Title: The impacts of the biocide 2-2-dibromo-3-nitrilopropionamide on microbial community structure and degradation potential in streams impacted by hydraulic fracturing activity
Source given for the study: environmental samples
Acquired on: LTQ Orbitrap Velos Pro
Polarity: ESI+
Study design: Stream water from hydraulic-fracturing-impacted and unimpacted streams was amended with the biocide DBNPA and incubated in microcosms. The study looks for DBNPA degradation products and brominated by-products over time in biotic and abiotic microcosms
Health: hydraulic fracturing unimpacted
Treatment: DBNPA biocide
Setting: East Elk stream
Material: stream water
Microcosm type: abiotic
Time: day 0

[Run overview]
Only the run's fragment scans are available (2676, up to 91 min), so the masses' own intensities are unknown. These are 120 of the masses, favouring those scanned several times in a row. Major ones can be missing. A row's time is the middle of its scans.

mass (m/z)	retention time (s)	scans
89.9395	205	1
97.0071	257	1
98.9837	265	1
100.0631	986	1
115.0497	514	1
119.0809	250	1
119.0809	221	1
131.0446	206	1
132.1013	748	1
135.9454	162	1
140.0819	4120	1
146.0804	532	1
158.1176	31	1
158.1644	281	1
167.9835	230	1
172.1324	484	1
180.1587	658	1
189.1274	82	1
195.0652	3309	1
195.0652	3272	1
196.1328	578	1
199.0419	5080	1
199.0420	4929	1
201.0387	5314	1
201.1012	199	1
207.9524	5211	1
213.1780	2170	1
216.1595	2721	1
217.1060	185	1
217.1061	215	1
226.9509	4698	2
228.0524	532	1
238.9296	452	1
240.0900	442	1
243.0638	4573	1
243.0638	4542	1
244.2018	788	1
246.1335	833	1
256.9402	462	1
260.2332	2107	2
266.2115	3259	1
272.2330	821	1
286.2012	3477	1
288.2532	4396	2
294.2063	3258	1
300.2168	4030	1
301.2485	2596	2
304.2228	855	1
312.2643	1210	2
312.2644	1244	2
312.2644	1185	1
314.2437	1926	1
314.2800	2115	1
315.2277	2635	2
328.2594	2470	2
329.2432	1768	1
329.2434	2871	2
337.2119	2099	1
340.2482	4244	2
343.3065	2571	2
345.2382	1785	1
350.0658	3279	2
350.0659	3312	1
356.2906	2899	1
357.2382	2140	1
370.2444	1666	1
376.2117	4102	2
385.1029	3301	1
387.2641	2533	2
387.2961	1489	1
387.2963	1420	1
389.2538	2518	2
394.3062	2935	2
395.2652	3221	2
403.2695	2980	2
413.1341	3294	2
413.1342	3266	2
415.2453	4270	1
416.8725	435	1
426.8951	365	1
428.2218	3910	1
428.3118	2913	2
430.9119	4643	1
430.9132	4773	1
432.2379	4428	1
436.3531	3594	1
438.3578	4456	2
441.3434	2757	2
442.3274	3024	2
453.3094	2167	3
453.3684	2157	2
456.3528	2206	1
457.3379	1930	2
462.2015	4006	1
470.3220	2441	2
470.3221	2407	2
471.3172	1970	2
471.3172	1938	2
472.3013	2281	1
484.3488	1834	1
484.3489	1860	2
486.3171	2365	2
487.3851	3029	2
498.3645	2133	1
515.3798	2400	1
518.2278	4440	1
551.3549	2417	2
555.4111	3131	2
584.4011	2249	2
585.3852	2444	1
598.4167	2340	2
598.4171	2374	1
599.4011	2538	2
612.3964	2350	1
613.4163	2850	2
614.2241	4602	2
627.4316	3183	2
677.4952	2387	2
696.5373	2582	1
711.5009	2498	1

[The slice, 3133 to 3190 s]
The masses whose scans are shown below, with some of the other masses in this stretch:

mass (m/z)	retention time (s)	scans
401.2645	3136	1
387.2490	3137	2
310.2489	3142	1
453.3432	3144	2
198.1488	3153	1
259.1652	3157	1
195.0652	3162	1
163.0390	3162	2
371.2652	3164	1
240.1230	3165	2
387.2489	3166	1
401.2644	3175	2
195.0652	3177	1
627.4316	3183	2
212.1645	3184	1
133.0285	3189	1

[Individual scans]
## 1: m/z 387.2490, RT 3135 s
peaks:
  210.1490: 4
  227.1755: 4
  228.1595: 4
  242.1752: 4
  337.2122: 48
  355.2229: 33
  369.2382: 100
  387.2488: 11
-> Ion C19H35N2O6+, likely [M+H]+ of C19H34N2O6; structure open. Estimated probability 0.99.
Ranked candidates for C19H34N2O6 [M+H]+: COC(=O)CCCCC(=O)NCCCCCCNC(=O)CCCCC(=O)O (in silico) 0.14; something else 0.86
Peaks: m/z 210.1490 C12H20NO2+; m/z 227.1755 C12H23N2O2+; m/z 228.1595 C12H22NO3+; m/z 337.2122 C18H29N2O4+; m/z 355.2229 C18H31N2O5+; m/z 369.2382 C19H33N2O5+; m/z 387.2488 C19H35N2O6+ precursor

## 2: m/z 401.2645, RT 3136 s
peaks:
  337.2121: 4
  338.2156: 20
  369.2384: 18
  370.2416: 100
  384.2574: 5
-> Tentative composition C20H37N2O6+. Much of the strong signal is not assigned to this ion.

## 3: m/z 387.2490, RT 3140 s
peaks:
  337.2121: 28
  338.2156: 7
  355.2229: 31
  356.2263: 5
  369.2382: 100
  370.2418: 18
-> Ion C19H35N2O6+, likely [M+H]+ of C19H34N2O6; structure open. Estimated probability 0.98.
Ranked candidates for C19H34N2O6 [M+H]+: COC(=O)CCCCC(=O)NCCCCCCNC(=O)CCCCC(=O)O (in silico) 0.14; something else 0.86
Peaks: m/z 337.2121 C18H29N2O4+; m/z 355.2229 C18H31N2O5+; m/z 369.2382 C19H33N2O5+

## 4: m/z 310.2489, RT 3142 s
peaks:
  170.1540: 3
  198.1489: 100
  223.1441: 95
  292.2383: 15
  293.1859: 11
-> Formula C17H31N3O2 ([M+H]+), rings plus double bonds: 4. No structure assigned.
Peaks: m/z 198.1489 C11H20NO2+; m/z 223.1441 C12H19N2O2+; m/z 292.2383 C17H30N3O+

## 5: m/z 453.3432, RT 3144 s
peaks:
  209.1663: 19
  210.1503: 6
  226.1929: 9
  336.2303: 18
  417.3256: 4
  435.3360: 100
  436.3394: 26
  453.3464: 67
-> [M+H]+ of C24H44N4O4; best candidate, uncertain: O=C1CCCCC(=O)NCCCCCCNC(=O)CCCCC(=O)NCCCCCCN1. Estimated probability 0.65. Class: Lactams.
Ranked candidates for C24H44N4O4 [M+H]+: O=C1CCCCC(=O)NCCCCCCNC(=O)CCCCC(=O)NCCCCCCN1 0.65; O=C1CCCCCNC(=O)CCCCCNC(=O)CCCCCNC(=O)CCCCCN1 0.08; something else 0.27
Peaks: m/z 209.1663 C12H21N2O+; m/z 210.1503 C12H20NO2+; m/z 435.3360 C24H43N4O3+; m/z 453.3464 C24H45N4O4+ precursor

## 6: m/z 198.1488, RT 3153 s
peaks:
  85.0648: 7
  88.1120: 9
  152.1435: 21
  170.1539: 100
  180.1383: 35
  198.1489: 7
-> The ion is C11H20NO2+. Estimated probability 0.99.
Peaks: m/z 85.0648 C5H9O+; m/z 88.1120 C5H14N+; m/z 152.1435 C10H18N+; m/z 170.1539 C10H20NO+; m/z 180.1383 C11H18NO+; m/z 198.1489 C11H20NO2+ precursor

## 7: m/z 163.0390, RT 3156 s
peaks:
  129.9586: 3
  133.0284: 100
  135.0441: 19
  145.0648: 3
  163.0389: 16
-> Ion C9H7O3+, likely [M+H]+ of C9H6O3; structure open. Estimated probability 0.75.
Ranked candidates for C9H6O3 [M+H]+: 4-Methylphthalic anhydride, Cc1ccc2c(c1)C(=O)OC2=O 0.07; 1a,7b-dihydrooxireno[2,3-c]isochromen-3-one, O=C1OC2OC2c2ccccc21 0.05; something else 0.88
Peaks: m/z 133.0284 C8H5O2+; m/z 135.0441 C8H7O2+; m/z 163.0389 C9H7O3+ precursor

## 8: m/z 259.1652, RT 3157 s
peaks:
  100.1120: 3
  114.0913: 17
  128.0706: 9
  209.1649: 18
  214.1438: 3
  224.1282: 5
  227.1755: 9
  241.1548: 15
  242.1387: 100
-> Ion C12H23N2O4+, likely [M+H]+ of C12H22N2O4; structure open. Estimated probability 0.93.
Ranked candidates for C12H22N2O4 [M+H]+: NC(=O)CCCCC(=O)NCCCCCC(=O)O (in silico) 0.12; something else 0.88
Peaks: m/z 114.0913 C6H12NO+; m/z 128.0706 C6H10NO2+; m/z 224.1282 C12H18NO3+; m/z 241.1548 C12H21N2O3+; m/z 242.1387 C12H20NO4+

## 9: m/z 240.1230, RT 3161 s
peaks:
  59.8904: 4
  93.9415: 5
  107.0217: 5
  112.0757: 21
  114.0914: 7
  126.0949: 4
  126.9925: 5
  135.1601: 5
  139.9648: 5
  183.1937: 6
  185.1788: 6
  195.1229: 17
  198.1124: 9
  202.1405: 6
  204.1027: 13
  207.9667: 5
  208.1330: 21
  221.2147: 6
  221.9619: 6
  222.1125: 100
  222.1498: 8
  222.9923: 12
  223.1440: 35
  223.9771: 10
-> Ion C12H18NO4+, likely [M+H]+ of C12H17NO4; structure open. Estimated probability 0.85.
Peaks: m/z 112.0757 C6H10NO+; m/z 114.0914 C6H12NO+; m/z 198.1124 C10H16NO3+; m/z 204.1027 C12H14NO2+; m/z 222.1125 C12H16NO3+

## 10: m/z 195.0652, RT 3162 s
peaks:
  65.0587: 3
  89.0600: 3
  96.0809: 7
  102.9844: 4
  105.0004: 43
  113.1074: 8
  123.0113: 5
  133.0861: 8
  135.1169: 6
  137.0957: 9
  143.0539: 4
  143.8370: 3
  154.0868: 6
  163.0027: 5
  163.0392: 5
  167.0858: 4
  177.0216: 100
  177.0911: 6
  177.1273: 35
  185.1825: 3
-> Tentative composition C10H11O4+. Much of the strong signal is not assigned to this ion.

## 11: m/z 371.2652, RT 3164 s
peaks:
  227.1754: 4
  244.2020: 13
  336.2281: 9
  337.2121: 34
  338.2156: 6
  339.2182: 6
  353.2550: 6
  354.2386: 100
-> Tentatively N'-[6-[(6-amino-6-oxohexanoyl)amino]hexyl]hexanediamide, NC(=O)CCCCC(=O)NCCCCCCNC(=O)CCCCC(N)=O or a related isomer (C18H34N4O4, [M+H]+). Estimated probability 0.50.
Ranked candidates for C18H34N4O4 [M+H]+: N'-[6-[(6-amino-6-oxohexanoyl)amino]hexyl]hexanediamide, NC(=O)CCCCC(=O)NCCCCCCNC(=O)CCCCC(N)=O 0.23; something else 0.77
Peaks: m/z 227.1754 C12H23N2O2+; m/z 244.2020 C12H26N3O2+; m/z 336.2281 C18H30N3O3+; m/z 353.2550 C18H33N4O3+; m/z 354.2386 C18H32N3O4+

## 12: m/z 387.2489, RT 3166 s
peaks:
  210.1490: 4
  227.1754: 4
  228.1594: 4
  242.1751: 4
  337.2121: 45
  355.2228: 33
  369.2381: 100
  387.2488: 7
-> Ion C19H35N2O6+, likely [M+H]+ of C19H34N2O6; structure open. Estimated probability 0.99.
Ranked candidates for C19H34N2O6 [M+H]+: COC(=O)CCCCC(=O)NCCCCCCNC(=O)CCCCC(=O)O (in silico) 0.14; something else 0.86
Peaks: m/z 227.1754 C12H23N2O2+; m/z 337.2121 C18H29N2O4+; m/z 355.2228 C18H31N2O5+; m/z 369.2381 C19H33N2O5+; m/z 387.2488 C19H35N2O6+ precursor

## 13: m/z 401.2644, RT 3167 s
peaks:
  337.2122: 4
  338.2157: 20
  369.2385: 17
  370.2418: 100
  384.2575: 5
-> Tentative composition C20H37N2O6+. Much of the strong signal is not assigned to this ion.

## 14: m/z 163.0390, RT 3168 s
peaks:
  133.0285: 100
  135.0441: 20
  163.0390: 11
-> The ion is C9H7O3+. Estimated probability 0.97.
Peaks: m/z 133.0285 C8H5O2+; m/z 135.0441 C8H7O2+; m/z 163.0390 C9H7O3+ precursor

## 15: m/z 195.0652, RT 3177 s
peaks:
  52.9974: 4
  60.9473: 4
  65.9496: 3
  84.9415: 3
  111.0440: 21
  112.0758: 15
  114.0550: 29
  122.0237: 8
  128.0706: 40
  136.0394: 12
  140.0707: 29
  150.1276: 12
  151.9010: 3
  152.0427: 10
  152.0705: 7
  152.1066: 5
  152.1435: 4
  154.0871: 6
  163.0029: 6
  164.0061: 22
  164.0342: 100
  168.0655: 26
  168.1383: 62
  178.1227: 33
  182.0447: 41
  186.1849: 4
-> Low-mass fragments fit 114.0550 C5H8NO2+.

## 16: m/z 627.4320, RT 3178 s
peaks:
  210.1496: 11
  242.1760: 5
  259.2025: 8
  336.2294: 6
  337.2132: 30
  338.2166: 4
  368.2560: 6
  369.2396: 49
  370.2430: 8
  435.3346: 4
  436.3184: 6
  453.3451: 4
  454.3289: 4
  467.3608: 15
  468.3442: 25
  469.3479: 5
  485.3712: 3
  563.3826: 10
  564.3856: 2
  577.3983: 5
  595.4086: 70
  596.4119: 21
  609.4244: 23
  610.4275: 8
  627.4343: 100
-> Ion C32H59N4O8+, likely [M+H]+ of C32H58N4O8; structure open. Estimated probability 0.99. Class: Fatty Acyls.
Ranked candidates for C32H58N4O8 [M+H]+: COC(=O)CCCCC(=O)NCCCCCCNC(=O)CCCCC(=O)NCCCCCCNC(=O)CCCCC(=O)OC (in silico) 0.15; something else 0.85
Peaks: m/z 210.1496 C12H20NO2+; m/z 242.1760 C13H24NO3+; m/z 259.2025 C13H27N2O3+; m/z 336.2294 C18H30N3O3+; m/z 337.2132 C18H29N2O4+; m/z 369.2396 C19H33N2O5+; m/z 563.3826 C30H51N4O6+; m/z 577.3983 C31H53N4O6+; m/z 595.4086 C31H55N4O7+; m/z 609.4244 C32H57N4O7+; m/z 627.4343 C32H59N4O8+ precursor

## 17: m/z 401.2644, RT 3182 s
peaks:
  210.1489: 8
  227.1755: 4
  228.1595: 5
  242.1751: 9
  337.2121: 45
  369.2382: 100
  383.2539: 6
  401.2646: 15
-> Ion C20H37N2O6+, likely [M+H]+ of C20H36N2O6; structure open. Estimated probability 0.99.
Ranked candidates for C20H36N2O6 [M+H]+: COC(=O)CCCCC(=O)NCCCCCCNC(=O)CCCCC(=O)OC 0.44; something else 0.56
Peaks: m/z 210.1489 C12H20NO2+; m/z 228.1595 C12H22NO3+; m/z 242.1751 C13H24NO3+; m/z 337.2121 C18H29N2O4+; m/z 369.2382 C19H33N2O5+; m/z 383.2539 C20H35N2O5+; m/z 401.2646 C20H37N2O6+ precursor

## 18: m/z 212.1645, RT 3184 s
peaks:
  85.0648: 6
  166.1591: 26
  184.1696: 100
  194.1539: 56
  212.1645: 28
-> The ion is C12H22NO2+. Estimated probability 0.99.
Peaks: m/z 85.0648 C5H9O+; m/z 166.1591 C11H20N+; m/z 184.1696 C11H22NO+; m/z 194.1539 C12H20NO+; m/z 212.1645 C12H22NO2+ precursor

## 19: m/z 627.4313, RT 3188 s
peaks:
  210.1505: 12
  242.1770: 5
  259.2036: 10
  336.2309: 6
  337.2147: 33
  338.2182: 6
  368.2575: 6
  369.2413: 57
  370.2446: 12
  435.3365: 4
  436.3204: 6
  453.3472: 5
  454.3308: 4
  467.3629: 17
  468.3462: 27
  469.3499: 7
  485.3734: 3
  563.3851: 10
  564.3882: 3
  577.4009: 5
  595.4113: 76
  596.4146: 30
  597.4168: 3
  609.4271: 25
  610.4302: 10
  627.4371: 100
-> Ion C32H59N4O8+, likely [M+H]+ of C32H58N4O8; structure open.

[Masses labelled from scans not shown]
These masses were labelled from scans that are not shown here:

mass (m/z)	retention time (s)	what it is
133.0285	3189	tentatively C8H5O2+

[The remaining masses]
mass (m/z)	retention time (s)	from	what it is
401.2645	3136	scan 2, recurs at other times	tentatively C20H37N2O6+ (the spectrum may be mixed) (perhaps background, or a peak's tail)
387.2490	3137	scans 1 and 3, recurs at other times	probably C19H34N2O6 [M+H]+ (perhaps background, or a peak's tail)
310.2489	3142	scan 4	probably C17H31N3O2 [M+H]+
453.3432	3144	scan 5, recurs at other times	tentatively O=C1CCCCC(=O)NCCCCCCNC(=O)CCCCC(=O)NCCCCCCN1, C24H44N4O4 [M+H]+, usually a lab contaminant (perhaps background, or a peak's tail)
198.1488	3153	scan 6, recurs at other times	C11H20NO2+ (perhaps background, or a peak's tail)
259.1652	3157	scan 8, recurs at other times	probably C12H22N2O4 [M+H]+ (perhaps background, or a peak's tail)
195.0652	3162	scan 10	tentatively C10H11O4+ (the spectrum may be mixed)
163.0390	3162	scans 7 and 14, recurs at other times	probably C9H6O3 [M+H]+ (perhaps background, or a peak's tail)
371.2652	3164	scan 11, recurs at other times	tentatively N'-[6-[(6-amino-6-oxohexanoyl)amino]hexyl]hexanediamide or an isomer, C18H34N4O4 [M+H]+, usually a lab contaminant (perhaps background, or a peak's tail)
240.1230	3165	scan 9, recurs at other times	probably C12H17NO4 [M+H]+ (perhaps background, or a peak's tail)
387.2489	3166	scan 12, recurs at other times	probably C19H34N2O6 [M+H]+ (perhaps background, or a peak's tail)
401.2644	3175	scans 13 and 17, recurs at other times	probably C20H36N2O6 [M+H]+ (perhaps background, or a peak's tail)
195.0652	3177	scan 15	unassigned
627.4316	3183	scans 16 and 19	probably C32H58N4O8 [M+H]+
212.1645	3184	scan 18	C12H22NO2+